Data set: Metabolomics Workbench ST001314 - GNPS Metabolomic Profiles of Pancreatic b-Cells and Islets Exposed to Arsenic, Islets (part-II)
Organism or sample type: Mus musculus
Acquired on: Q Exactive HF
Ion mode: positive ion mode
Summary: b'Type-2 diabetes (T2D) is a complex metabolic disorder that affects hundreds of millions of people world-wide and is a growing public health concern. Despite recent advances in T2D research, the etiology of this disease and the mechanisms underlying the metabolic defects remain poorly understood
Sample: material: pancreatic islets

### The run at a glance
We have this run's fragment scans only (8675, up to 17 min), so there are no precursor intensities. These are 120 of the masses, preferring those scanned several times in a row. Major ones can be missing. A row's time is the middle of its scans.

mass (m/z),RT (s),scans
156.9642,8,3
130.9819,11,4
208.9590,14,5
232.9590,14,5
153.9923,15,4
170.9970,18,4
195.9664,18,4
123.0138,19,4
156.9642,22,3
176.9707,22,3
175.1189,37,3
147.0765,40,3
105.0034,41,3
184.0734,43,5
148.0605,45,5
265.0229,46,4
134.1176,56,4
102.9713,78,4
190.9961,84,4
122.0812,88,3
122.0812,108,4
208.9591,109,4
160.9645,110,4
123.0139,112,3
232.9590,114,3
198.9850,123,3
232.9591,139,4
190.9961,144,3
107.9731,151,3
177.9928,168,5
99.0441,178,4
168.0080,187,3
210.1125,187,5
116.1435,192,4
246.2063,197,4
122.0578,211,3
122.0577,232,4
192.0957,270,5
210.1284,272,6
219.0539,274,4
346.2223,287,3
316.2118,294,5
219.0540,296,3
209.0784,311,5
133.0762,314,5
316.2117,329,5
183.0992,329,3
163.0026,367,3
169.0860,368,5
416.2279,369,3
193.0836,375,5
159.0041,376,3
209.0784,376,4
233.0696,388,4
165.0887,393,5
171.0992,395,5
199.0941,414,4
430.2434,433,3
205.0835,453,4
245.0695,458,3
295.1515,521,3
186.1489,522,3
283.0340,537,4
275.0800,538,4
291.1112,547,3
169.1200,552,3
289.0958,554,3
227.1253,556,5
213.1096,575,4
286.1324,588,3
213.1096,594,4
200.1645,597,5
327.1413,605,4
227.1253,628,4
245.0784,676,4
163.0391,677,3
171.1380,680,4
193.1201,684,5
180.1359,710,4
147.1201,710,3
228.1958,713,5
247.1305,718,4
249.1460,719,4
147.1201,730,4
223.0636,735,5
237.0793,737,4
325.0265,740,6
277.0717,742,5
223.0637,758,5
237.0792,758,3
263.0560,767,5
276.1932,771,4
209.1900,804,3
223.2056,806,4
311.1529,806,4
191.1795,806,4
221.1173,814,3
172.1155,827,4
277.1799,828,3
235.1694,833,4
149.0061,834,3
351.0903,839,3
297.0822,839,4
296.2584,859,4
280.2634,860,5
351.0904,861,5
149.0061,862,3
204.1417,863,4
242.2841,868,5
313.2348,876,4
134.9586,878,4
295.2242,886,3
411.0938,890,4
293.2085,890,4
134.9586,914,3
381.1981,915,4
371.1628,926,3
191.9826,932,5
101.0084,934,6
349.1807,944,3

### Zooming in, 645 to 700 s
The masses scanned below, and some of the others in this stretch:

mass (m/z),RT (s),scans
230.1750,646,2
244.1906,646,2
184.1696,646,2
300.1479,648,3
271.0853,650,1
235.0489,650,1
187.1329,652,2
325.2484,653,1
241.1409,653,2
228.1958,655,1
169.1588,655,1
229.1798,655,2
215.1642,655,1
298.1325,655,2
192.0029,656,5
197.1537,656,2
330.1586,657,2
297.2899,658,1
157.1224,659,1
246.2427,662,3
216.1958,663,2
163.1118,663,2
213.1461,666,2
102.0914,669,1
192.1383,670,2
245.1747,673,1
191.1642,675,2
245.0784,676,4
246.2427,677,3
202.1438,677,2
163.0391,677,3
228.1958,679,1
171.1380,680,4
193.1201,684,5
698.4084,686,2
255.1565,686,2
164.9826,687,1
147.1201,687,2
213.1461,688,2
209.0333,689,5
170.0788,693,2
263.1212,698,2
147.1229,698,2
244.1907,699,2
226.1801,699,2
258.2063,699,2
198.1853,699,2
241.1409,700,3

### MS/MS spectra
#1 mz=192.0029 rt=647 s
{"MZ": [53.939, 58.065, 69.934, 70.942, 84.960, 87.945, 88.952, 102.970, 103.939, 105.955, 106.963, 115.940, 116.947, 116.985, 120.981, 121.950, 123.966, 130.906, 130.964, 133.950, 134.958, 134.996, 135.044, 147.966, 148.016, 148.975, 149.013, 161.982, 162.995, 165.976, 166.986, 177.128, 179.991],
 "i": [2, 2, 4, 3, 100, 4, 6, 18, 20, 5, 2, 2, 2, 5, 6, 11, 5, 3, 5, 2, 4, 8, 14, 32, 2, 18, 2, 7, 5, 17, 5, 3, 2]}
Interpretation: Reads as inorganic or metal-containing ion.

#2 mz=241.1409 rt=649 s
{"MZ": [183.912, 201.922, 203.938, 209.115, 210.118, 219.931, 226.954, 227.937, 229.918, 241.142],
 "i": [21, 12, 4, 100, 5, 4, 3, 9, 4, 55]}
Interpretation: Reads as inorganic or metal-containing ion.

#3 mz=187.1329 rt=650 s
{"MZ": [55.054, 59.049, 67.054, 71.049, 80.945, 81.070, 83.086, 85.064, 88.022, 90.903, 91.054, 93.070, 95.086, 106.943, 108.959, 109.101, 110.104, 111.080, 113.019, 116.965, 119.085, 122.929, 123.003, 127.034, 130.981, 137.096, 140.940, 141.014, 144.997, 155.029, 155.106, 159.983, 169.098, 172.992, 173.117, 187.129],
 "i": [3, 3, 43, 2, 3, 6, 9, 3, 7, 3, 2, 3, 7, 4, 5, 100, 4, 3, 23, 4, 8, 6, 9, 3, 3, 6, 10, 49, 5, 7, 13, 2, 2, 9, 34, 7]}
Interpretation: Ion C10H19O3+, likely [M+H]+ of C10H18O3; structure open.
Ranked candidates for C10H18O3 [M+H]+: Methyl 9-oxononanoate, COC(=O)CCCCCCCC=O, p=11%; methyl 8-oxononanoate, COC(=O)CCCCCCC(C)=O, p=5%; something else, p=84%
Peaks: 173.117: C9H17O3+ loss of CH2; 155.106: C9H15O2+ loss of CH4O; 137.096: C9H13O+; 119.085: C9H11+; 109.101: C8H13+ loss of C2H6O3; 95.086: C7H11+ loss of C3H8O3; 83.086: C6H11+; 81.070: C6H9+; 67.054: C5H7+

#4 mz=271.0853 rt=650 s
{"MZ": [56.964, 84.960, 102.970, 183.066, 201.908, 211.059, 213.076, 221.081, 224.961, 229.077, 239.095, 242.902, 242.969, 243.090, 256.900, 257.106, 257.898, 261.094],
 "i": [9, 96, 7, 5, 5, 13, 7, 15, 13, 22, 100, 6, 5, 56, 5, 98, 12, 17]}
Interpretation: Probably not a sample metabolite as such: calcium adduct ion, CaC11H19O5+.

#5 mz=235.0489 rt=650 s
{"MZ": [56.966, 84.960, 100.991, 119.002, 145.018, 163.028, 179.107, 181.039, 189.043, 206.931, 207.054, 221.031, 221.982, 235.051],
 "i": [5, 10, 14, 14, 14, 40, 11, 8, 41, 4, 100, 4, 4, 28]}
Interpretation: Reads as metal adduct ion.

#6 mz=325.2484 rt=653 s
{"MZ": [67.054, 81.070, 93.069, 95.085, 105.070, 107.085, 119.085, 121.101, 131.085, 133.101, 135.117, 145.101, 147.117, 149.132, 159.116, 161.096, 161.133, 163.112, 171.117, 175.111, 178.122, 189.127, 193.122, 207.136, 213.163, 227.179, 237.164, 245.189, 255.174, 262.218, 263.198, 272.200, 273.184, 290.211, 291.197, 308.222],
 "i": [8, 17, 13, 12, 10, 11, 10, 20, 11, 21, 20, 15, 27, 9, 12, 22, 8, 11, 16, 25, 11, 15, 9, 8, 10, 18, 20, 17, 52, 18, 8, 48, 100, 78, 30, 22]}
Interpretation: Losses from the precursor: NH3 to 308.222, H2O + NH3 to 290.211. Tentative formulas, best first: C18H33N2O3+ 0.82. Top candidate: [M+H]+ of C18H32N2O3. Assuming C18H33N2O3+: peaks explained: 308.222 C18H30NO3+, 290.211 C18H28NO2+, 272.200 C18H26NO+, 245.189 C17H25O+, 227.179 C17H23+, 213.163 C16H21+, 193.122 C12H17O2+, 178.122 C11H16NO+, 175.111 C12H15O+, 171.117 C13H15+, 163.112 C11H15O+, 161.133 C12H17+, 161.096 C11H13O+, 159.116 C12H15+, 149.132 C11H17+, 147.117 C11H15+, 145.101 C11H13+, 135.117 C10H15+, 133.101 C10H13+, 131.085 C10H11+, 121.101 C9H13+, 119.085 C9H11+, 107.085 C8H11+, 105.070 C8H9+, 95.085 C7H11+, 93.069 C7H9+, 81.070 C6H9+, 67.054 C5H7+.

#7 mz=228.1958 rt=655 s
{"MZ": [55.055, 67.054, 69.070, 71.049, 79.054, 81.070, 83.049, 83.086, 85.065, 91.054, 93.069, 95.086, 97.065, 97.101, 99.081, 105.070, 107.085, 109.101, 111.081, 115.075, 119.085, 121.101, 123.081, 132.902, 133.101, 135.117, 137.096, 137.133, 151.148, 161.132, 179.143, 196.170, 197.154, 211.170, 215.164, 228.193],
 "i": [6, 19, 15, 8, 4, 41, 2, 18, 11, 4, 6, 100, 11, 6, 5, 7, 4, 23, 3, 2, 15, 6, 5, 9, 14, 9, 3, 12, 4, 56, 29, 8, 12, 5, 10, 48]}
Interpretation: Ion formula C13H26NO2+; adduct and structure open.
Peaks: 228.193: C13H26NO2+ precursor; 197.154: C12H21O2+ loss of CH5N; 196.170: C12H22NO+ loss of CH4O; 179.143: C12H19O+; 161.132: C12H17+; 151.148: C11H19+ loss of C2H7NO2; 137.133: C10H17+ loss of C3H9NO2; 135.117: C10H15+; 133.101: C10H13+; 123.081: C8H11O+; 121.101: C9H13+; 119.085: C9H11+; 109.101: C8H13+; 105.070: C8H9+; 99.081: C6H11O+; 97.101: C7H13+; 97.065: C6H9O+; 95.086: C7H11+; 93.069: C7H9+; 91.054: C7H7+; 85.065: C5H9O+; 83.086: C6H11+; 81.070: C6H9+; 71.049: C4H7O+; 69.070: C5H9+; 67.054: C5H7+; 55.055: C4H7+

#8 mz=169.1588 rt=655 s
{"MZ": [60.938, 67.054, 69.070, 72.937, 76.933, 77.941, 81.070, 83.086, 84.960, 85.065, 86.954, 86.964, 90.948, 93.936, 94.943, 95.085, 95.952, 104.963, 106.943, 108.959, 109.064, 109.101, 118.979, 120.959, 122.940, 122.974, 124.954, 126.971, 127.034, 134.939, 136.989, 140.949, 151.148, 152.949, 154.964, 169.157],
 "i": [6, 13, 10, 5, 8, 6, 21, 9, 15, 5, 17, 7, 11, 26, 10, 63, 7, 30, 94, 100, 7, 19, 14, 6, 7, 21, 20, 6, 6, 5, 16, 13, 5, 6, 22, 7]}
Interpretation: Ion C11H21O+, likely [M+H]+ of C11H20O; structure open. Much of the strong signal is not assigned to this ion.

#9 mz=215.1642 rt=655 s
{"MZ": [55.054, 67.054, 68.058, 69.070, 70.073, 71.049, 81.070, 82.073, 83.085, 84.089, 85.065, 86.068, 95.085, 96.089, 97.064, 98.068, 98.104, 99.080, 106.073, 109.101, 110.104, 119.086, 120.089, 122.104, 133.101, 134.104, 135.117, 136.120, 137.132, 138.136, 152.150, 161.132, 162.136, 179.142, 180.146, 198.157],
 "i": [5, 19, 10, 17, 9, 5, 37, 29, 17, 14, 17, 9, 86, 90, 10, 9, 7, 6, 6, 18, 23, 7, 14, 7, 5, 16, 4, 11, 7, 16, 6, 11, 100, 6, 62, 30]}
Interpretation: Ion C12H23O3+, likely [M+H]+ of C12H22O3; structure open. Much of the strong signal is not assigned to this ion.

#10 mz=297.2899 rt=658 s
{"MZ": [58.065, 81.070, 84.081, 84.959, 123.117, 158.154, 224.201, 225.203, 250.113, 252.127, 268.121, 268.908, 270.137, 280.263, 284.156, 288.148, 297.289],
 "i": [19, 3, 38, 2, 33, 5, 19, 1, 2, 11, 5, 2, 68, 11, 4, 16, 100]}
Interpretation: Ion C18H37N2O+, likely [M+H]+ of C18H36N2O; structure open.
Ranked candidates for C18H36N2O [M+H]+: N-(2,2,6,6-tetramethylpiperidin-4-yl)nonanamide, CCCCCCCCC(=O)NC1CC(C)(C)NC(C)(C)C1, p=46%; something else, p=54%
Peaks: 297.289: C18H37N2O+ precursor; 280.263: C18H34NO+ loss of NH3; 224.201: C14H26NO+ loss of C4H11N; 158.154: C9H20NO+; 123.117: C9H15+; 84.081: C5H10N+; 81.070: C6H9+; 58.065: C3H8N+

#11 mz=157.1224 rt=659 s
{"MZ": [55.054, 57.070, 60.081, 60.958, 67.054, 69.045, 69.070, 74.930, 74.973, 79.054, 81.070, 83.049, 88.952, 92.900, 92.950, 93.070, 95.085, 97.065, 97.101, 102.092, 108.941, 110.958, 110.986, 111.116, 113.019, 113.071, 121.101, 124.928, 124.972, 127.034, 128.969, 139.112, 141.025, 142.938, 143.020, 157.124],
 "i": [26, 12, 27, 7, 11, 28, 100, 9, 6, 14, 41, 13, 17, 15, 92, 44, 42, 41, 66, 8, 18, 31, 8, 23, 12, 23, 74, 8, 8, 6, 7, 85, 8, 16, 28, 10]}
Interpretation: Ion C9H17O2+, likely [M+H]+ of C9H16O2; structure open.
Ranked candidates for C9H16O2 [M+H]+: Delta-nonalactone, CCCCC1CCCC(=O)O1, p=19%; -Nonanolactone, CCCCCC1CCC(=O)O1, p=5%; 8-ethyloxocan-2-one, CCC1CCCCCC(=O)O1, p=5%; 3-Methyl-4-octanolide, CCCCC1OC(=O)CC1C, p=3%; something else, p=68%
Peaks: 139.112: C9H15O+ loss of H2O; 121.101: C9H13+ loss of 2 H2O; 111.116: C8H15+ loss of CH2O2; 97.101: C7H13+ loss of C2H4O2; 97.065: C6H9O+ loss of C3H8O; 95.085: C7H11+ loss of C2H6O2; 93.070: C7H9+; 83.049: C5H7O+ loss of C4H10O; 81.070: C6H9+ loss of C3H8O2; 79.054: C6H7+; 69.070: C5H9+ loss of C4H8O2; 67.054: C5H7+ loss of C4H10O2; 57.070: C4H9+; 55.054: C4H7+

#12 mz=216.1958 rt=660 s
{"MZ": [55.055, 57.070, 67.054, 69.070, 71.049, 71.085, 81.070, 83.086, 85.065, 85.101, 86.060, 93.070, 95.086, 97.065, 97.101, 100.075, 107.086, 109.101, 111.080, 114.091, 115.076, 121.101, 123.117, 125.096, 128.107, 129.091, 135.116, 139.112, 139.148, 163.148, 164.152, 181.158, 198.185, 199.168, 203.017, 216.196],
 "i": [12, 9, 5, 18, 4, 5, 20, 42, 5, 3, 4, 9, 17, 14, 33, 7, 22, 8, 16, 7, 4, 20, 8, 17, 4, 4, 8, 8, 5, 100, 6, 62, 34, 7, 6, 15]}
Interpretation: Ion formula C12H26NO2+; adduct and structure open.
Peaks: 216.196: C12H26NO2+ precursor; 198.185: C12H24NO+ loss of H2O; 181.158: C12H21O+ loss of H2O + NH3; 163.148: C12H19+ loss of 2 H2O + NH3; 139.148: C10H19+ loss of C2H7NO2; 139.112: C9H15O+; 135.116: C10H15+; 128.107: C7H14NO+ loss of C5H12O; 123.117: C9H15+; 121.101: C9H13+; 115.076: C6H11O2+; 114.091: C6H12NO+; 111.080: C7H11O+; 109.101: C8H13+; 107.086: C8H11+; 100.075: C5H10NO+; 97.101: C7H13+; 97.065: C6H9O+; 95.086: C7H11+; 93.070: C7H9+; 85.065: C5H9O+; 83.086: C6H11+; 81.070: C6H9+; 71.085: C5H11+; 71.049: C4H7O+; 69.070: C5H9+; 67.054: C5H7+; 57.070: C4H9+; 55.055: C4H7+

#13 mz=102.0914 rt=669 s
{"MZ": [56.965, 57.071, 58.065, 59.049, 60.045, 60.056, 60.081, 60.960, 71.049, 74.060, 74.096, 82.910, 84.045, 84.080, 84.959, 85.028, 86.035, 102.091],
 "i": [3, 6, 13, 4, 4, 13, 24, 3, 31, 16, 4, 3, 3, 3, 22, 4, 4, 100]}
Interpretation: Ion formula C5H12NO+; adduct and structure open.
Peaks: 102.091: C5H12NO+ precursor; 84.080: C5H10N+ loss of H2O; 74.096: C4H12N+ loss of CO; 74.060: C3H8NO+ loss of C2H4; 71.049: C4H7O+ loss of CH5N; 60.081: C3H10N+ loss of C2H2O; 60.045: C2H6NO+ loss of C3H6; 59.049: C3H7O+ loss of C2H5N; 58.065: C3H8N+ loss of C2H4O; 57.071: C4H9+ loss of CH3NO

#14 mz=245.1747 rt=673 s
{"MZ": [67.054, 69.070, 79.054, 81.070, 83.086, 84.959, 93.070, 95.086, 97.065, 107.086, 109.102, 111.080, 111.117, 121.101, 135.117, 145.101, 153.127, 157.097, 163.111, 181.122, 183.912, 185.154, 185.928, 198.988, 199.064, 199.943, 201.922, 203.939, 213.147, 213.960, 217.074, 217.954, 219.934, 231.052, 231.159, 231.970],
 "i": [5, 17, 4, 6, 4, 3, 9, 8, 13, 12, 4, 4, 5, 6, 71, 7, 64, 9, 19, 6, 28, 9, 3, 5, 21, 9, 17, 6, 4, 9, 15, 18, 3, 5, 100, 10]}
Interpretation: Ion C13H25O4+, likely [M+H]+ of C13H24O4; structure open.
Ranked candidates for C13H24O4 [M+H]+: Dimethyl undecanedioate, COC(=O)CCCCCCCCCC(=O)OC, p=14%; 12-methoxy-12-oxododecanoic acid, COC(=O)CCCCCCCCCCC(=O)O, p=4%; something else, p=82%
Peaks: 231.159: C12H23O4+ loss of CH2; 185.154: C11H21O2+ loss of C2H4O2; 181.122: C11H17O2+; 163.111: C11H15O+; 153.127: C10H17O+ loss of C3H8O3; 145.101: C11H13+; 135.117: C10H15+; 121.101: C9H13+; 111.117: C8H15+; 107.086: C8H11+; 97.065: C6H9O+; 95.086: C7H11+; 93.070: C7H9+; 81.070: C6H9+; 79.054: C6H7+; 69.070: C5H9+; 67.054: C5H7+

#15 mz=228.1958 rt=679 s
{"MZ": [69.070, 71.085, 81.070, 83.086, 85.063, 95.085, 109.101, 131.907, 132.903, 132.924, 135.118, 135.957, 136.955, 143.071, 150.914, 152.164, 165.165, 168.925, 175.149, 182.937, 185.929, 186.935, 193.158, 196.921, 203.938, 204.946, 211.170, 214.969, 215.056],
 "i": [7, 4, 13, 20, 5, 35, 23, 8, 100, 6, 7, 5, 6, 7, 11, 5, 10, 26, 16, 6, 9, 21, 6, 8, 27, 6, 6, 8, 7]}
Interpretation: Tentative composition C13H26NO2+. This spectrum alone may not be enough to confirm it.

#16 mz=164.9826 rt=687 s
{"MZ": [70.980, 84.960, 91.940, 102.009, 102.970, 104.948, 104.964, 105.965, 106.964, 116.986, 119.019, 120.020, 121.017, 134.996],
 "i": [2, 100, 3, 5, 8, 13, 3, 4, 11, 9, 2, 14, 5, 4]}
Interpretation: Reads as inorganic or metal-containing ion.

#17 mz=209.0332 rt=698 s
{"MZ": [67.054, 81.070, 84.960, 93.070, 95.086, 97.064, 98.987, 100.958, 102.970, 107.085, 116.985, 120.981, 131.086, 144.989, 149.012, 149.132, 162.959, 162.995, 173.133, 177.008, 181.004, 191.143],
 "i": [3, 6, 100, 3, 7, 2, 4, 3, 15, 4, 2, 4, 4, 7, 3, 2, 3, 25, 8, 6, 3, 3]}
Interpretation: No annotation.

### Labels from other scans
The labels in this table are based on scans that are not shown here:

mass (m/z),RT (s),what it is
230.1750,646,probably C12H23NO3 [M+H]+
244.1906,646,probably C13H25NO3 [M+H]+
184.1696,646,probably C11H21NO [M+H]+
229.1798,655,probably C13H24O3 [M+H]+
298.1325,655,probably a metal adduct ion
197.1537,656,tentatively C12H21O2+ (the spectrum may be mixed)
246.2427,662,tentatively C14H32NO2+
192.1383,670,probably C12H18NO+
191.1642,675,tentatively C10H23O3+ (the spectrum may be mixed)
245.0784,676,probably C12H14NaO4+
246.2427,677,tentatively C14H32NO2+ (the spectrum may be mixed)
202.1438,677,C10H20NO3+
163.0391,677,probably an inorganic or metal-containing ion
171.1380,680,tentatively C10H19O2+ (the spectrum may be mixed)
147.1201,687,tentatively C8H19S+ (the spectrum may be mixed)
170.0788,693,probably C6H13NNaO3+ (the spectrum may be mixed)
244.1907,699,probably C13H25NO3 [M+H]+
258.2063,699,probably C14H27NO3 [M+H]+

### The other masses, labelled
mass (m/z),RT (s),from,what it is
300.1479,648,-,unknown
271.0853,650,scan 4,probably a calcium adduct ion
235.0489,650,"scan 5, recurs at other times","probably a metal adduct ion (perhaps background, or a peak's tail)"
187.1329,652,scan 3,probably C10H18O3 [M+H]+
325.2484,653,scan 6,unknown
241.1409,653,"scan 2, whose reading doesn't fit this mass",unknown
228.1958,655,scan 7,C13H26NO2+
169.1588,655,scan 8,probably C11H20O [M+H]+ (the spectrum may be mixed)
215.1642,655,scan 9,probably C12H22O3 [M+H]+ (the spectrum may be mixed)
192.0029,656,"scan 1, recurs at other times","probably an inorganic or metal-containing ion (perhaps background, or a peak's tail)"
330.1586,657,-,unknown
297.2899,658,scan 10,probably C18H36N2O [M+H]+
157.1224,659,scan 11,probably C9H16O2 [M+H]+
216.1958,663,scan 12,C12H26NO2+
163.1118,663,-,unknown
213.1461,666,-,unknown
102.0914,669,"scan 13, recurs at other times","C5H12NO+ (perhaps background, or a peak's tail)"
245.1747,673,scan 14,probably C13H24O4 [M+H]+
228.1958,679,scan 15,tentatively C13H26NO2+
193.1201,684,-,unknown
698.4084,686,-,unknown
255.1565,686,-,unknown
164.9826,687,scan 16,probably an inorganic or metal-containing ion
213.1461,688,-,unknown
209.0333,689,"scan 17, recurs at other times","unknown (perhaps background, or a peak's tail)"
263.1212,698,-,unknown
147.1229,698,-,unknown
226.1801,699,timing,probably [M+H-H2O]+ of the molecule that gives 244.1907 (C13H25NO3)
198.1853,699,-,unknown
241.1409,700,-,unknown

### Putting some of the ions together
- At 699 s, 2 masses probably come from one molecule, C13H25NO3: 244.1907 [M+H]+ and 226.1801 [M+H-H2O]+.